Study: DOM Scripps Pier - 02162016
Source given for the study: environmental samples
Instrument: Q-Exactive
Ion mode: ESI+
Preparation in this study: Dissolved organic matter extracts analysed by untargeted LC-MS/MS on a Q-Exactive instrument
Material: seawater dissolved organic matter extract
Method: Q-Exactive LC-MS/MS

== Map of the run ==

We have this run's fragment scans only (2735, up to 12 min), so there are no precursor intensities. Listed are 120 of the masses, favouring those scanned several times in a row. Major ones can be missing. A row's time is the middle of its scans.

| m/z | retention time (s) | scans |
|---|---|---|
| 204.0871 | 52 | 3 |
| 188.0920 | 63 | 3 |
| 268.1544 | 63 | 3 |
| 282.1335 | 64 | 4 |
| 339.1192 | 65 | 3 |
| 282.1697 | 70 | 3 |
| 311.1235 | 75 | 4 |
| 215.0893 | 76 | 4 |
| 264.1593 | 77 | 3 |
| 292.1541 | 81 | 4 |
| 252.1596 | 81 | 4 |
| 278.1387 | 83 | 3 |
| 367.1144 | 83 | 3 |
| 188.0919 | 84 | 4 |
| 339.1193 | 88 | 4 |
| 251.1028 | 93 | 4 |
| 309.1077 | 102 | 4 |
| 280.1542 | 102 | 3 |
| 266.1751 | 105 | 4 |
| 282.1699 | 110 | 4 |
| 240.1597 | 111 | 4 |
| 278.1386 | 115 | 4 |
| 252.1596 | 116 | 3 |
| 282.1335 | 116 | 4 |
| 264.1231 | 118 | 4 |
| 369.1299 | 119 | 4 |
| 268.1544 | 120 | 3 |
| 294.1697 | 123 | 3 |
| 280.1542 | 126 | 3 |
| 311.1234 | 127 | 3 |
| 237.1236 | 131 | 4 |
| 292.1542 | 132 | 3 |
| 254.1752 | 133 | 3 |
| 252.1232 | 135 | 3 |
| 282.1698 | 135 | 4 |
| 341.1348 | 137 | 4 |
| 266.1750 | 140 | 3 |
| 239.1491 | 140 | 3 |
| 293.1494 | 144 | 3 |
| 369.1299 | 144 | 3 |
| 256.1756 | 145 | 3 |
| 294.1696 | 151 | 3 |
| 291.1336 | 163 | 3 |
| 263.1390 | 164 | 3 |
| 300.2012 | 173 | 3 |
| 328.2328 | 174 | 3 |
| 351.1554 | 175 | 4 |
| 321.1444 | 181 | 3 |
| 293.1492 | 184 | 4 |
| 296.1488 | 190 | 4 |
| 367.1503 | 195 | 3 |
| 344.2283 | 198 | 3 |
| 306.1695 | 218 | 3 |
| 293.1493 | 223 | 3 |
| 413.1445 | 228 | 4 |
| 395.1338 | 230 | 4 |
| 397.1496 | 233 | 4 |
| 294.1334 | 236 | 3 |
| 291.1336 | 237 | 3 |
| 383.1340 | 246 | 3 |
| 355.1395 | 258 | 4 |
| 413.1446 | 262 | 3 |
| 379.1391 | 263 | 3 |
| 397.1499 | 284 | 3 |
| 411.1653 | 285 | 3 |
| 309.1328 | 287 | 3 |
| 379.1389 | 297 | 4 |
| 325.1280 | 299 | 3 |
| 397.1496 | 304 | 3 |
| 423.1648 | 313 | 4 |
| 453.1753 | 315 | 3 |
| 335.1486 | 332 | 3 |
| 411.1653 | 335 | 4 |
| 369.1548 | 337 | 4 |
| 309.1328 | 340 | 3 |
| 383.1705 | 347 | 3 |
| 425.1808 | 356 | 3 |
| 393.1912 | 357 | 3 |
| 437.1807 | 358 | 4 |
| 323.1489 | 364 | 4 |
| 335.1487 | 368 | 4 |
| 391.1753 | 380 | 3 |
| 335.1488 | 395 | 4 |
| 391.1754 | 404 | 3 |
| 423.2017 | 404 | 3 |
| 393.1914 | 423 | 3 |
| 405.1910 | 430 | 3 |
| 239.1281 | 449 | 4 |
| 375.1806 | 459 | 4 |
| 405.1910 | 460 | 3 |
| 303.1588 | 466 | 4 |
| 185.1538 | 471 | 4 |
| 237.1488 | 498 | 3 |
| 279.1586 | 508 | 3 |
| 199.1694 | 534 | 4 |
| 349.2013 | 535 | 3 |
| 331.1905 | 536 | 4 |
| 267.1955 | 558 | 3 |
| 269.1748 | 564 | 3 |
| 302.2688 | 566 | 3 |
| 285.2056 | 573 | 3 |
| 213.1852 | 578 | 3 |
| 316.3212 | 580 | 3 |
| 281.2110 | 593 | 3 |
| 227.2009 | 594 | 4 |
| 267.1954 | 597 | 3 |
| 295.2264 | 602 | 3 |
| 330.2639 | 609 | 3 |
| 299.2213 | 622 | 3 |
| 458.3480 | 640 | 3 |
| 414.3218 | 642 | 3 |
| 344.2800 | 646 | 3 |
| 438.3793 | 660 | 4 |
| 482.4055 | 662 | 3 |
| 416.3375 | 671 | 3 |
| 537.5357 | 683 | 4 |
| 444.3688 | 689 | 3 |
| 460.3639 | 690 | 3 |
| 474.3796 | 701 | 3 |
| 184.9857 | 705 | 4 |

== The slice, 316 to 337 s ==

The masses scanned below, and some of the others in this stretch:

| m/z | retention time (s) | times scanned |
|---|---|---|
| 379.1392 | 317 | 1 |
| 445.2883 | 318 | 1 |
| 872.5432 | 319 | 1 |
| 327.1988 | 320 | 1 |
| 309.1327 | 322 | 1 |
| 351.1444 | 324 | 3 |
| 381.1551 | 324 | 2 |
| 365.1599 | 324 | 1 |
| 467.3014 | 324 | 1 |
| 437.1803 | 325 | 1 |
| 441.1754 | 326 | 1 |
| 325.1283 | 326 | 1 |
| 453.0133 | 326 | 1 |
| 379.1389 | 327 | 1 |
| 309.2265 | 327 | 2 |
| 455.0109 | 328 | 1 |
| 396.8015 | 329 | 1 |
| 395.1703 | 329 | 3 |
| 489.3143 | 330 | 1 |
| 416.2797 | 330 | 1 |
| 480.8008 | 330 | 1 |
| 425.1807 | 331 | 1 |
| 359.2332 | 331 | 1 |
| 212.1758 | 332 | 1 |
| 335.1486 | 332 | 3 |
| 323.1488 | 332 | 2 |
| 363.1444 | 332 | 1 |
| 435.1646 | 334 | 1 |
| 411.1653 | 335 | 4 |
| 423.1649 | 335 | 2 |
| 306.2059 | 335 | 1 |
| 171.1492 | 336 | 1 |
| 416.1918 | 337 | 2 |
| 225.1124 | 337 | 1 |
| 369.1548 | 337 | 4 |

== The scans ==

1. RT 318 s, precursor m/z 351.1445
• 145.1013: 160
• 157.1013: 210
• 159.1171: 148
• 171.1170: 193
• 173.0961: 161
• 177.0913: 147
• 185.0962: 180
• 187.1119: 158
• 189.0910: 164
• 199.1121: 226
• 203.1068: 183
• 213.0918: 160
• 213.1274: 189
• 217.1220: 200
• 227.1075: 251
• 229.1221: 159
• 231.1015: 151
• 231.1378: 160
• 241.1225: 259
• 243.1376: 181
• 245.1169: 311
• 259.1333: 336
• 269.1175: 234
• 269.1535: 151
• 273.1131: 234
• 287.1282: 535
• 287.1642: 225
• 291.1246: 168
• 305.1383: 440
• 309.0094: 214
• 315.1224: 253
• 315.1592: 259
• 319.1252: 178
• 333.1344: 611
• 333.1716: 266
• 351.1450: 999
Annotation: C18H23O7+; most likely C18H22O7 as [M+H]+. No structure assigned. (p = 0.89).
Peak assignments:
  m/z 145.1013 C11H13+
  m/z 157.1013 C12H13+
  m/z 159.1171 C12H15+
  m/z 171.1170 C13H15+
  m/z 173.0961 C12H13O+
  m/z 177.0913 C11H13O2+
  m/z 185.0962 C13H13O+
  m/z 187.1119 C13H15O+
  m/z 189.0910 C12H13O2+
  m/z 199.1121 C14H15O+
  m/z 203.1068 C13H15O2+
  m/z 213.0918 C14H13O2+
  m/z 213.1274 C15H17O+
  m/z 217.1220 C14H17O2+
  m/z 227.1075 C15H15O2+
  m/z 229.1221 C15H17O2+
  m/z 231.1015 C14H15O3+
  m/z 231.1378 C15H19O2+
  m/z 241.1225 C16H17O2+
  m/z 243.1376 C16H19O2+
  m/z 245.1169 C15H17O3+
  m/z 259.1333 C16H19O3+ (C2H4O4 lost)
  m/z 269.1175 C17H17O3+
  m/z 273.1131 C16H17O4+ (C2H6O3 lost)
  m/z 287.1282 C17H19O4+ (CH2O2 + H2O lost)
  m/z 305.1383 C17H21O5+ (CH2O2 lost)
  m/z 315.1224 C18H19O5+ (2 H2O lost)
  m/z 333.1344 C18H21O6+ (H2O lost)
  m/z 351.1450 C18H23O7+ (precursor)

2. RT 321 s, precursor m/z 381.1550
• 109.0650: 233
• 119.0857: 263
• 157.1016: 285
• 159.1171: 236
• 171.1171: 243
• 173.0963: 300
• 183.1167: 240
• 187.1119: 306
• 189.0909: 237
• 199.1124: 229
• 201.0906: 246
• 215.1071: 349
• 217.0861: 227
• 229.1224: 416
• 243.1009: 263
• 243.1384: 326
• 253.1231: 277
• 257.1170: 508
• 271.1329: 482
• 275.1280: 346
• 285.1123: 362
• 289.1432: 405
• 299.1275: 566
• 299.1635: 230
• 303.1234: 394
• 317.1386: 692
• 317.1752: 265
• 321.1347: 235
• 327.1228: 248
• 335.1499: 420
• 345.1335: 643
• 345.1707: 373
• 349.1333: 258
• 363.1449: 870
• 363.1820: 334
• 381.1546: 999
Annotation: C19H25O8+; most likely C19H24O8 as [M+H]+. No structure assigned. (p = 0.95).
Peak assignments:
  m/z 109.0650 C7H9O+
  m/z 119.0857 C9H11+
  m/z 157.1016 C12H13+
  m/z 159.1171 C12H15+
  m/z 171.1171 C13H15+
  m/z 173.0963 C12H13O+
  m/z 183.1167 C14H15+
  m/z 187.1119 C13H15O+
  m/z 189.0909 C12H13O2+
  m/z 199.1124 C14H15O+
  m/z 201.0906 C13H13O2+
  m/z 215.1071 C14H15O2+
  m/z 217.0861 C13H13O3+
  m/z 229.1224 C15H17O2+
  m/z 243.1009 C15H15O3+
  m/z 243.1384 C16H19O2+
  m/z 253.1231 C17H17O2+
  m/z 257.1170 C16H17O3+
  m/z 271.1329 C17H19O3+
  m/z 275.1280 C16H19O4+
  m/z 285.1123 C17H17O4+
  m/z 289.1432 C17H21O4+ (C2H4O4 lost)
  m/z 299.1275 C18H19O4+
  m/z 303.1234 C17H19O5+ (C2H6O3 lost)
  m/z 317.1386 C18H21O5+ (CH2O2 + H2O lost)
  m/z 321.1347 C17H21O6+ (C2H4O2 lost)
  m/z 327.1228 C19H19O5+ (3 H2O lost)
  m/z 335.1499 C18H23O6+ (CH2O2 lost)
  m/z 345.1335 C19H21O6+ (2 H2O lost)
  m/z 363.1449 C19H23O7+ (H2O lost)
  m/z 381.1546 C19H25O8+ (precursor)

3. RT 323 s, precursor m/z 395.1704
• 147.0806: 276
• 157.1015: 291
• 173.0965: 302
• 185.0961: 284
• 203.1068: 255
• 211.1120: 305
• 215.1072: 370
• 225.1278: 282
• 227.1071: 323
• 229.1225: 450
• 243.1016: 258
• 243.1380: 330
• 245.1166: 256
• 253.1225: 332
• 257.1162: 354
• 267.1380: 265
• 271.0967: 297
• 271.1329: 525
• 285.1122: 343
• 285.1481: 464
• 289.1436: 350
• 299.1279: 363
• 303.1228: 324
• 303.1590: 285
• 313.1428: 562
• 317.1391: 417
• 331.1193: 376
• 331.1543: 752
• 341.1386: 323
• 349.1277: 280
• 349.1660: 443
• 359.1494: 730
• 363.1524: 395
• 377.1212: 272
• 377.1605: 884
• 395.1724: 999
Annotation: C20H27O8+; most likely C20H26O8 as [M+H]+. No structure assigned. (p = 0.96). Class: Prenol lipids.
Peak assignments:
  m/z 147.0806 C10H11O+
  m/z 157.1015 C12H13+
  m/z 173.0965 C12H13O+
  m/z 185.0961 C13H13O+
  m/z 203.1068 C13H15O2+
  m/z 211.1120 C15H15O+
  m/z 215.1072 C14H15O2+
  m/z 225.1278 C16H17O+
  m/z 227.1071 C15H15O2+
  m/z 229.1225 C15H17O2+
  m/z 243.1016 C15H15O3+
  m/z 243.1380 C16H19O2+
  m/z 245.1166 C15H17O3+
  m/z 253.1225 C17H17O2+
  m/z 267.1380 C18H19O2+
  m/z 271.1329 C17H19O3+
  m/z 285.1122 C17H17O4+
  m/z 285.1481 C18H21O3+
  m/z 289.1436 C17H21O4+
  m/z 299.1279 C18H19O4+
  m/z 303.1228 C17H19O5+ (C3H8O3 lost)
  m/z 303.1590 C18H23O4+ (C2H4O4 lost)
  m/z 313.1428 C19H21O4+
  m/z 317.1391 C18H21O5+ (C2H6O3 lost)
  m/z 331.1193 C18H19O6+
  m/z 331.1543 C19H23O5+ (CH2O2 + H2O lost)
  m/z 341.1386 C20H21O5+ (3 H2O lost)
  m/z 349.1277 C18H21O7+ (C2H6O lost)
  m/z 349.1660 C19H25O6+ (CH2O2 lost)
  m/z 359.1494 C20H23O6+ (2 H2O lost)
  m/z 377.1605 C20H25O7+ (H2O lost)
  m/z 395.1724 C20H27O8+ (precursor)

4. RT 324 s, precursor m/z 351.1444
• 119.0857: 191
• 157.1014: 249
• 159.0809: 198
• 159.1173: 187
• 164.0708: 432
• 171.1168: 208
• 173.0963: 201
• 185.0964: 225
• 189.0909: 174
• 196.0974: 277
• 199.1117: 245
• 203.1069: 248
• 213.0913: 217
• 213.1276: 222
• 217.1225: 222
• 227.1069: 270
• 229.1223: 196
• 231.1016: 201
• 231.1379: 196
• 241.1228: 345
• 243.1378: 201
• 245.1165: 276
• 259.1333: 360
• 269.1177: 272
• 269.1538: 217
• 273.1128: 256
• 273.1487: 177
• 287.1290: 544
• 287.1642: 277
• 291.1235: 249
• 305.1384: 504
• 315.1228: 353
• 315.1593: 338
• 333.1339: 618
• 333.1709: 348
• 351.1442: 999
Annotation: The ion is C18H23O7+. (p = 1.00).
Peak assignments:
  m/z 119.0857 C9H11+
  m/z 157.1014 C12H13+
  m/z 159.0809 C11H11O+
  m/z 159.1173 C12H15+
  m/z 171.1168 C13H15+
  m/z 173.0963 C12H13O+
  m/z 185.0964 C13H13O+
  m/z 189.0909 C12H13O2+
  m/z 199.1117 C14H15O+
  m/z 203.1069 C13H15O2+
  m/z 213.0913 C14H13O2+
  m/z 213.1276 C15H17O+
  m/z 217.1225 C14H17O2+
  m/z 227.1069 C15H15O2+
  m/z 229.1223 C15H17O2+
  m/z 231.1016 C14H15O3+
  m/z 231.1379 C15H19O2+
  m/z 241.1228 C16H17O2+
  m/z 243.1378 C16H19O2+
  m/z 259.1333 C16H19O3+ (C2H4O4 lost)
  m/z 269.1177 C17H17O3+
  m/z 273.1128 C16H17O4+ (C2H6O3 lost)
  m/z 273.1487 C17H21O3+ (CH2O4 lost)
  m/z 287.1290 C17H19O4+ (CH2O2 + H2O lost)
  m/z 291.1235 C16H19O5+ (C2H4O2 lost)
  m/z 305.1384 C17H21O5+ (CH2O2 lost)
  m/z 315.1228 C18H19O5+ (2 H2O lost)
  m/z 333.1339 C18H21O6+ (H2O lost)
  m/z 351.1442 C18H23O7+ (precursor)

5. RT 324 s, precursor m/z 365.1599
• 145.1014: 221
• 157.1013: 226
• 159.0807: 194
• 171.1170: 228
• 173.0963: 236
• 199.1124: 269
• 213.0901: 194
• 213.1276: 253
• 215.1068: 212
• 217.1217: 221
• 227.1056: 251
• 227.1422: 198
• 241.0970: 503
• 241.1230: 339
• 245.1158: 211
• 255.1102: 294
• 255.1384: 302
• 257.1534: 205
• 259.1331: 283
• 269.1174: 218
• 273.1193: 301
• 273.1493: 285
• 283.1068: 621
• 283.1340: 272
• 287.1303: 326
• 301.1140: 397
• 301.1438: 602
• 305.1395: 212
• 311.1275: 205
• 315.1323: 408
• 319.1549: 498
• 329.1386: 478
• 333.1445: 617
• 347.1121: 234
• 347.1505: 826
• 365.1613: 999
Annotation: C19H25O7+; most likely C19H24O7 as [M+H]+. No structure assigned. (p = 0.93).
Peak assignments:
  m/z 145.1014 C11H13+
  m/z 157.1013 C12H13+
  m/z 159.0807 C11H11O+
  m/z 171.1170 C13H15+
  m/z 173.0963 C12H13O+
  m/z 199.1124 C14H15O+
  m/z 213.1276 C15H17O+
  m/z 215.1068 C14H15O2+
  m/z 217.1217 C14H17O2+
  m/z 241.1230 C16H17O2+
  m/z 255.1384 C17H19O2+
  m/z 257.1534 C17H21O2+
  m/z 259.1331 C16H19O3+
  m/z 269.1174 C17H17O3+
  m/z 273.1493 C17H21O3+ (C2H4O4 lost)
  m/z 283.1340 C18H19O3+
  m/z 301.1438 C18H21O4+ (CH2O2 + H2O lost)
  m/z 305.1395 C17H21O5+ (C2H4O2 lost)
  m/z 311.1275 C19H19O4+ (3 H2O lost)
  m/z 319.1549 C18H23O5+ (CH2O2 lost)
  m/z 329.1386 C19H21O5+ (2 H2O lost)
  m/z 347.1505 C19H23O6+ (H2O lost)
  m/z 365.1613 C19H25O7+ (precursor)

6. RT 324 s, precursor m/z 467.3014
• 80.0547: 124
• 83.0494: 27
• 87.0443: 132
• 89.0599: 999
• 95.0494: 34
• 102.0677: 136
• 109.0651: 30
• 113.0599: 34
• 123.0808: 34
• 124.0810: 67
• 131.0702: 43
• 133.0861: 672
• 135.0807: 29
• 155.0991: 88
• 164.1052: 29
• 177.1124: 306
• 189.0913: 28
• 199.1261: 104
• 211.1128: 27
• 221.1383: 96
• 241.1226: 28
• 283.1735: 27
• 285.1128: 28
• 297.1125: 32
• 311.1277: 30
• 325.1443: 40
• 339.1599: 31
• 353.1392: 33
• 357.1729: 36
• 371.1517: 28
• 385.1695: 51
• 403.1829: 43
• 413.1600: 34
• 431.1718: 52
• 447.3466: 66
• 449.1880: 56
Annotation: Ranked ion formulas (unconfirmed): C26H43O7+, score 0.33. Fragments with one fitting formula: 133.0861 C6H13O3+, 89.0599 C4H9O2+, 87.0443 C4H7O2+.

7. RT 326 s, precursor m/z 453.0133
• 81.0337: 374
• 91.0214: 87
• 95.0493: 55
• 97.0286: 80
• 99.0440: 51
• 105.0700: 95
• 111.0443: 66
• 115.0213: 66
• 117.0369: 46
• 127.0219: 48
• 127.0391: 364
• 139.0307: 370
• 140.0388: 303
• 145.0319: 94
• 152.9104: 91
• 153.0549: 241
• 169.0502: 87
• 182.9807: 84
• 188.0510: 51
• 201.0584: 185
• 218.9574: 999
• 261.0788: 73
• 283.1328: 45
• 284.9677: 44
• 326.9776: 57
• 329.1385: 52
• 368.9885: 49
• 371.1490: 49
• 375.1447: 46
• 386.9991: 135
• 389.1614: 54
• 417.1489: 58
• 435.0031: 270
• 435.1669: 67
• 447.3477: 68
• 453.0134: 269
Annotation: Neutral losses: H2O to 435.0031. Fragments with one fitting formula: 153.0549 C8H9O3+, 127.0391 C6H7O3+, 111.0443 C6H7O2+, 105.0700 C8H9+, 99.0440 C5H7O2+, 97.0286 C5H5O2+, 95.0493 C6H7O+, 81.0337 C5H5O+.

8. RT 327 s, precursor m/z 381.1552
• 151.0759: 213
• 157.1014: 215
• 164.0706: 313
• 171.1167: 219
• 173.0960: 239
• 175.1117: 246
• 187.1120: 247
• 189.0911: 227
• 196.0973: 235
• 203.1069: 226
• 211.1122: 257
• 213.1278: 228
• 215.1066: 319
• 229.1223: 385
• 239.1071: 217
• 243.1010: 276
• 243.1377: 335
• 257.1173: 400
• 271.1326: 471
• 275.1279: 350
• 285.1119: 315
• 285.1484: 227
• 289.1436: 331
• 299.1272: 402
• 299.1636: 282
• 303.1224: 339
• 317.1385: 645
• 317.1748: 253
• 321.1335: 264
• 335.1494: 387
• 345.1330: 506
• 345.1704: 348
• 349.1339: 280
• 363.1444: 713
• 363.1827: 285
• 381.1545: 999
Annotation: C19H25O8+; most likely C19H24O8 as [M+H]+. No structure assigned. (p = 0.95).
Peak assignments:
  m/z 151.0759 C9H11O2+
  m/z 157.1014 C12H13+
  m/z 171.1167 C13H15+
  m/z 173.0960 C12H13O+
  m/z 175.1117 C12H15O+
  m/z 187.1120 C13H15O+
  m/z 189.0911 C12H13O2+
  m/z 203.1069 C13H15O2+
  m/z 211.1122 C15H15O+
  m/z 213.1278 C15H17O+
  m/z 215.1066 C14H15O2+
  m/z 229.1223 C15H17O2+
  m/z 239.1071 C16H15O2+
  m/z 243.1010 C15H15O3+
  m/z 243.1377 C16H19O2+
  m/z 257.1173 C16H17O3+
  m/z 271.1326 C17H19O3+
  m/z 275.1279 C16H19O4+
  m/z 285.1119 C17H17O4+
  m/z 285.1484 C18H21O3+ (CH4O5 lost)
  m/z 289.1436 C17H21O4+ (C2H4O4 lost)
  m/z 299.1272 C18H19O4+
  m/z 303.1224 C17H19O5+ (C2H6O3 lost)
  m/z 317.1385 C18H21O5+ (CH2O2 + H2O lost)
  m/z 321.1335 C17H21O6+ (C2H4O2 lost)
  m/z 335.1494 C18H23O6+ (CH2O2 lost)
  m/z 345.1330 C19H21O6+ (2 H2O lost)
  m/z 363.1444 C19H23O7+ (H2O lost)
  m/z 381.1545 C19H25O8+ (precursor)

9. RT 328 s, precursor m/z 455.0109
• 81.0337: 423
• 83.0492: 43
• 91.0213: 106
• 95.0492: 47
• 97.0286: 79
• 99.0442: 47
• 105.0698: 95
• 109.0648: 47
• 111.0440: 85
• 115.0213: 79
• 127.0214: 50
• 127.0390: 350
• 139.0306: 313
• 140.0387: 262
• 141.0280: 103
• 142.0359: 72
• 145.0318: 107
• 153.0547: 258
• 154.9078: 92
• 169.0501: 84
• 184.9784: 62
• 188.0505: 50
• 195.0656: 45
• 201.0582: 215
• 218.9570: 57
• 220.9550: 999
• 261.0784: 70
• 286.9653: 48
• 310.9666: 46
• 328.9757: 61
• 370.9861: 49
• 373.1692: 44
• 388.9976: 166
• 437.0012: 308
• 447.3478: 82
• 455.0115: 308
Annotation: Neutral losses: H2O to 437.0012. Fragments with one fitting formula: 153.0547 C8H9O3+, 127.0390 C6H7O3+, 111.0440 C6H7O2+, 105.0698 C8H9+, 97.0286 C5H5O2+, 81.0337 C5H5O+.

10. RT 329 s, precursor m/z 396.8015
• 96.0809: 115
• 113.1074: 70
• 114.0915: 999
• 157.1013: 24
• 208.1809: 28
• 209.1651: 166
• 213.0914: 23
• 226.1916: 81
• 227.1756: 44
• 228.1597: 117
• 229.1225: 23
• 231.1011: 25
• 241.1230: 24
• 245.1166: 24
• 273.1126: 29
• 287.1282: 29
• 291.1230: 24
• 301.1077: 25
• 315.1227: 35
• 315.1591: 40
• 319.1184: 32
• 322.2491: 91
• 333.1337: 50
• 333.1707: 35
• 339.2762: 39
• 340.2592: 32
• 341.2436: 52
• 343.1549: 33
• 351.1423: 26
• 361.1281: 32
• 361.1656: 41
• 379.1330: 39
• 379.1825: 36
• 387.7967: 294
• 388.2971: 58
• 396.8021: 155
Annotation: Fragments with one fitting formula: 114.0915 C6H12NO+, 113.1074 C6H13N2+, 96.0809 C6H10N+.

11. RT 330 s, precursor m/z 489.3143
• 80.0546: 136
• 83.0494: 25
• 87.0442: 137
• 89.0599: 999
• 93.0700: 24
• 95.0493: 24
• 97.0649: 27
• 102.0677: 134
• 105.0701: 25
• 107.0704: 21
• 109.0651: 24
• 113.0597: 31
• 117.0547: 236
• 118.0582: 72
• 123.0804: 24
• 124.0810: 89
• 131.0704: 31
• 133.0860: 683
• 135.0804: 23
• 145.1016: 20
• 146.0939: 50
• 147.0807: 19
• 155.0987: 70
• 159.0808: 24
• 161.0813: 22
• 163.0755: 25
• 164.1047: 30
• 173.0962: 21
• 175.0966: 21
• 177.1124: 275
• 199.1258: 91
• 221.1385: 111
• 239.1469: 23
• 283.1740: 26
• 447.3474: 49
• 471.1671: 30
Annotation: Fragments with one fitting formula: 133.0860 C6H13O3+, 117.0547 C5H9O3+, 89.0599 C4H9O2+, 87.0442 C4H7O2+.

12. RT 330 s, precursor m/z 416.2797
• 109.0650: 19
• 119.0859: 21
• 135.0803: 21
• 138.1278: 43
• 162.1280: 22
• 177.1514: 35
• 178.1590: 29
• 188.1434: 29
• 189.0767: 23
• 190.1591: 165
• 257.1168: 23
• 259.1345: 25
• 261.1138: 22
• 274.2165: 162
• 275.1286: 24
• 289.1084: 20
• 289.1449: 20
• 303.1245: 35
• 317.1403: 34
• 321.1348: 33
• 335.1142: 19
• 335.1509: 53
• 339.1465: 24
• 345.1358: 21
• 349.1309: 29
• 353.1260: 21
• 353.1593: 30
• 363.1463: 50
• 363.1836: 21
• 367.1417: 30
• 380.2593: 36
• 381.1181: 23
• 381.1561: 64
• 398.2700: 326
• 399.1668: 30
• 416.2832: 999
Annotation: Ranked ion formulas (unconfirmed): C25H38NO4+, score 0.94. The first would be C25H37NO4 as [M+H]+. Under C25H38NO4+: fragment formulas: 398.2700 C25H36NO3+, 380.2593 C25H34NO2+, 289.1449 C17H21O4+, 275.1286 C16H19O4+, 274.2165 C18H28NO+, 257.1168 C16H17O3+, 190.1591 C13H20N+, 188.1434 C13H18N+, 178.1590 C12H20N+, 162.1280 C11H16N+, 138.1278 C9H16N+, 135.0803 C9H11O+, 119.0859 C9H11+, 109.0650 C7H9O+. Neutral losses: H2O to 398.2700, 2 H2O to 380.2593.

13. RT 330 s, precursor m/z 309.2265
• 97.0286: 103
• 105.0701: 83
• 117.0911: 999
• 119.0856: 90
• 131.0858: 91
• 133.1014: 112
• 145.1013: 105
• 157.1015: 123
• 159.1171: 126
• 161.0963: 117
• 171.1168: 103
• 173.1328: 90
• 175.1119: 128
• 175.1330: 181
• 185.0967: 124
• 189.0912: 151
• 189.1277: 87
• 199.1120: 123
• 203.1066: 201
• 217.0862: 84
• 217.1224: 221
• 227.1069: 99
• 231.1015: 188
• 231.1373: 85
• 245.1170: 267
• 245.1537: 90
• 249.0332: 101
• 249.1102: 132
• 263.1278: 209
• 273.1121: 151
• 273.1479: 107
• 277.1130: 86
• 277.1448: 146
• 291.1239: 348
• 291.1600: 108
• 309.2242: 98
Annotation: C15H33O6+; most likely C15H32O6 as [M+H]+. No structure assigned. Some main peaks are unassigned, so the spectrum may be mixed.

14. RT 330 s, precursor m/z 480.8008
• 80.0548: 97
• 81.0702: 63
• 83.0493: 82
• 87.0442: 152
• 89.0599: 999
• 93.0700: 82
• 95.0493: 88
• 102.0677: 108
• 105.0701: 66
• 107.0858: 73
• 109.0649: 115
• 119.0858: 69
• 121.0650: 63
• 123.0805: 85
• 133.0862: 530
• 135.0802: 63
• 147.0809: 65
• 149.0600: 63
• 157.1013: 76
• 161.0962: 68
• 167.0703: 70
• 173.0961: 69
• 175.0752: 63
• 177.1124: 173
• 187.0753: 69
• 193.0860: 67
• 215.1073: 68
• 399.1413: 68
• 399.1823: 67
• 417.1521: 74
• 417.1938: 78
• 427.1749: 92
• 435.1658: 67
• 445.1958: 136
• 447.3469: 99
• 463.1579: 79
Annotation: Fragments with one fitting formula: 157.1013 C12H13+, 133.0862 C6H13O3+, 123.0805 C8H11O+, 121.0650 C8H9O+, 119.0858 C9H11+, 109.0649 C7H9O+, 107.0858 C8H11+, 105.0701 C8H9+, 95.0493 C6H7O+, 93.0700 C7H9+, 89.0599 C4H9O2+, 87.0442 C4H7O2+, 83.0493 C5H7O+, 81.0702 C6H9+.

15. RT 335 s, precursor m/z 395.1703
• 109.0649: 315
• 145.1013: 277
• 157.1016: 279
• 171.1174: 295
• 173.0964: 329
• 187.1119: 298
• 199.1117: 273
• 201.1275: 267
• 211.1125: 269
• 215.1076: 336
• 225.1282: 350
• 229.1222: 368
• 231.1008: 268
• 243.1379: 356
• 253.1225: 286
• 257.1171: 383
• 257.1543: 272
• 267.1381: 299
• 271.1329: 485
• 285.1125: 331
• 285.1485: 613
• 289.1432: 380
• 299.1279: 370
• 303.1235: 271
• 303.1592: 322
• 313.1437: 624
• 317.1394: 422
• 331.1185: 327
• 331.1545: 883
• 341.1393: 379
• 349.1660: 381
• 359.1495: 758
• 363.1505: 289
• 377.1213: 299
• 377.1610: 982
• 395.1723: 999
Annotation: C20H27O8+; most likely C20H26O8 as [M+H]+. No structure assigned. (p = 0.96). Class: Prenol lipids.
Peak assignments:
  m/z 109.0649 C7H9O+
  m/z 145.1013 C11H13+
  m/z 157.1016 C12H13+
  m/z 171.1174 C13H15+
  m/z 173.0964 C12H13O+
  m/z 187.1119 C13H15O+
  m/z 199.1117 C14H15O+
  m/z 201.1275 C14H17O+
  m/z 211.1125 C15H15O+
  m/z 215.1076 C14H15O2+
  m/z 225.1282 C16H17O+
  m/z 229.1222 C15H17O2+
  m/z 243.1379 C16H19O2+
  m/z 253.1225 C17H17O2+
  m/z 257.1171 C16H17O3+
  m/z 257.1543 C17H21O2+
  m/z 267.1381 C18H19O2+
  m/z 271.1329 C17H19O3+
  m/z 285.1125 C17H17O4+
  m/z 285.1485 C18H21O3+
  m/z 289.1432 C17H21O4+
  m/z 299.1279 C18H19O4+
  m/z 303.1235 C17H19O5+ (C3H8O3 lost)
  m/z 303.1592 C18H23O4+ (C2H4O4 lost)
  m/z 313.1437 C19H21O4+
  m/z 317.1394 C18H21O5+ (C2H6O3 lost)
  m/z 331.1185 C18H19O6+
  m/z 331.1545 C19H23O5+ (CH2O2 + H2O lost)
  m/z 341.1393 C20H21O5+ (3 H2O lost)
  m/z 349.1660 C19H25O6+ (CH2O2 lost)
  m/z 359.1495 C20H23O6+ (2 H2O lost)
  m/z 377.1610 C20H25O7+ (H2O lost)
  m/z 395.1723 C20H27O8+ (precursor)

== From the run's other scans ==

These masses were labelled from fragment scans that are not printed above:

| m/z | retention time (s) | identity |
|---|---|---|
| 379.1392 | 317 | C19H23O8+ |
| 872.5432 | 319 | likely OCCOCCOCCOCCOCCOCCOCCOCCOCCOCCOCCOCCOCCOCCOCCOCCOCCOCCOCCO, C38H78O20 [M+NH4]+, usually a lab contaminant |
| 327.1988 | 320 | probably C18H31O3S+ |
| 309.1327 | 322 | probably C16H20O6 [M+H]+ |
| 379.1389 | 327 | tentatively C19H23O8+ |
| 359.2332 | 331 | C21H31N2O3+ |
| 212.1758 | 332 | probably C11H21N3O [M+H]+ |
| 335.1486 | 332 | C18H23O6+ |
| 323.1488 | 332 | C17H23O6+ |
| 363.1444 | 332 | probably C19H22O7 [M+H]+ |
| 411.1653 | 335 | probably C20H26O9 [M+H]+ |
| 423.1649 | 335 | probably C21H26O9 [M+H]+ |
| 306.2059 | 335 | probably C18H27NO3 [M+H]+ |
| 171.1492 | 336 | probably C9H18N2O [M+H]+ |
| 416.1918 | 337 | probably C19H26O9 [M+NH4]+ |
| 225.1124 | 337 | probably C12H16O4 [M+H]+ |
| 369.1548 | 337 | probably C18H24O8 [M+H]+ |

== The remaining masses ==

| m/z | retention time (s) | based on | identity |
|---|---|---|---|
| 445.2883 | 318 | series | likely a PEG-type polymer or detergent, in a series 44.026 Da apart in neutral mass |
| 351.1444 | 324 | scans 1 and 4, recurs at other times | probably C18H22O7 [M+H]+ (perhaps background, or a peak's tail) |
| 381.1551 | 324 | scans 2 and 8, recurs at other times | probably C19H24O8 [M+H]+ (perhaps background, or a peak's tail) |
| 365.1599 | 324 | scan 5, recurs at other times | probably C19H24O7 [M+H]+ (perhaps background, or a peak's tail) |
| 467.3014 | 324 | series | likely a PEG-type polymer or detergent, in a series 44.026 Da apart in neutral mass |
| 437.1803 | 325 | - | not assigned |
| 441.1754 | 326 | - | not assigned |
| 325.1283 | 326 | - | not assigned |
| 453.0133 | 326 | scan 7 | not assigned |
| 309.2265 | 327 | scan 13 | probably C15H32O6 [M+H]+ (the spectrum may be mixed) |
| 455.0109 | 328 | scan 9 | not assigned |
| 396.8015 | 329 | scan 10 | not assigned |
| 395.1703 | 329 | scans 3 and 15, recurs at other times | probably C20H26O8 [M+H]+ (perhaps background, or a peak's tail) |
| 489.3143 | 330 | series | likely a PEG-type polymer or detergent, in a series 44.026 Da apart in neutral mass |
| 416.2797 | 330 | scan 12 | not assigned |
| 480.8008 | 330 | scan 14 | not assigned |
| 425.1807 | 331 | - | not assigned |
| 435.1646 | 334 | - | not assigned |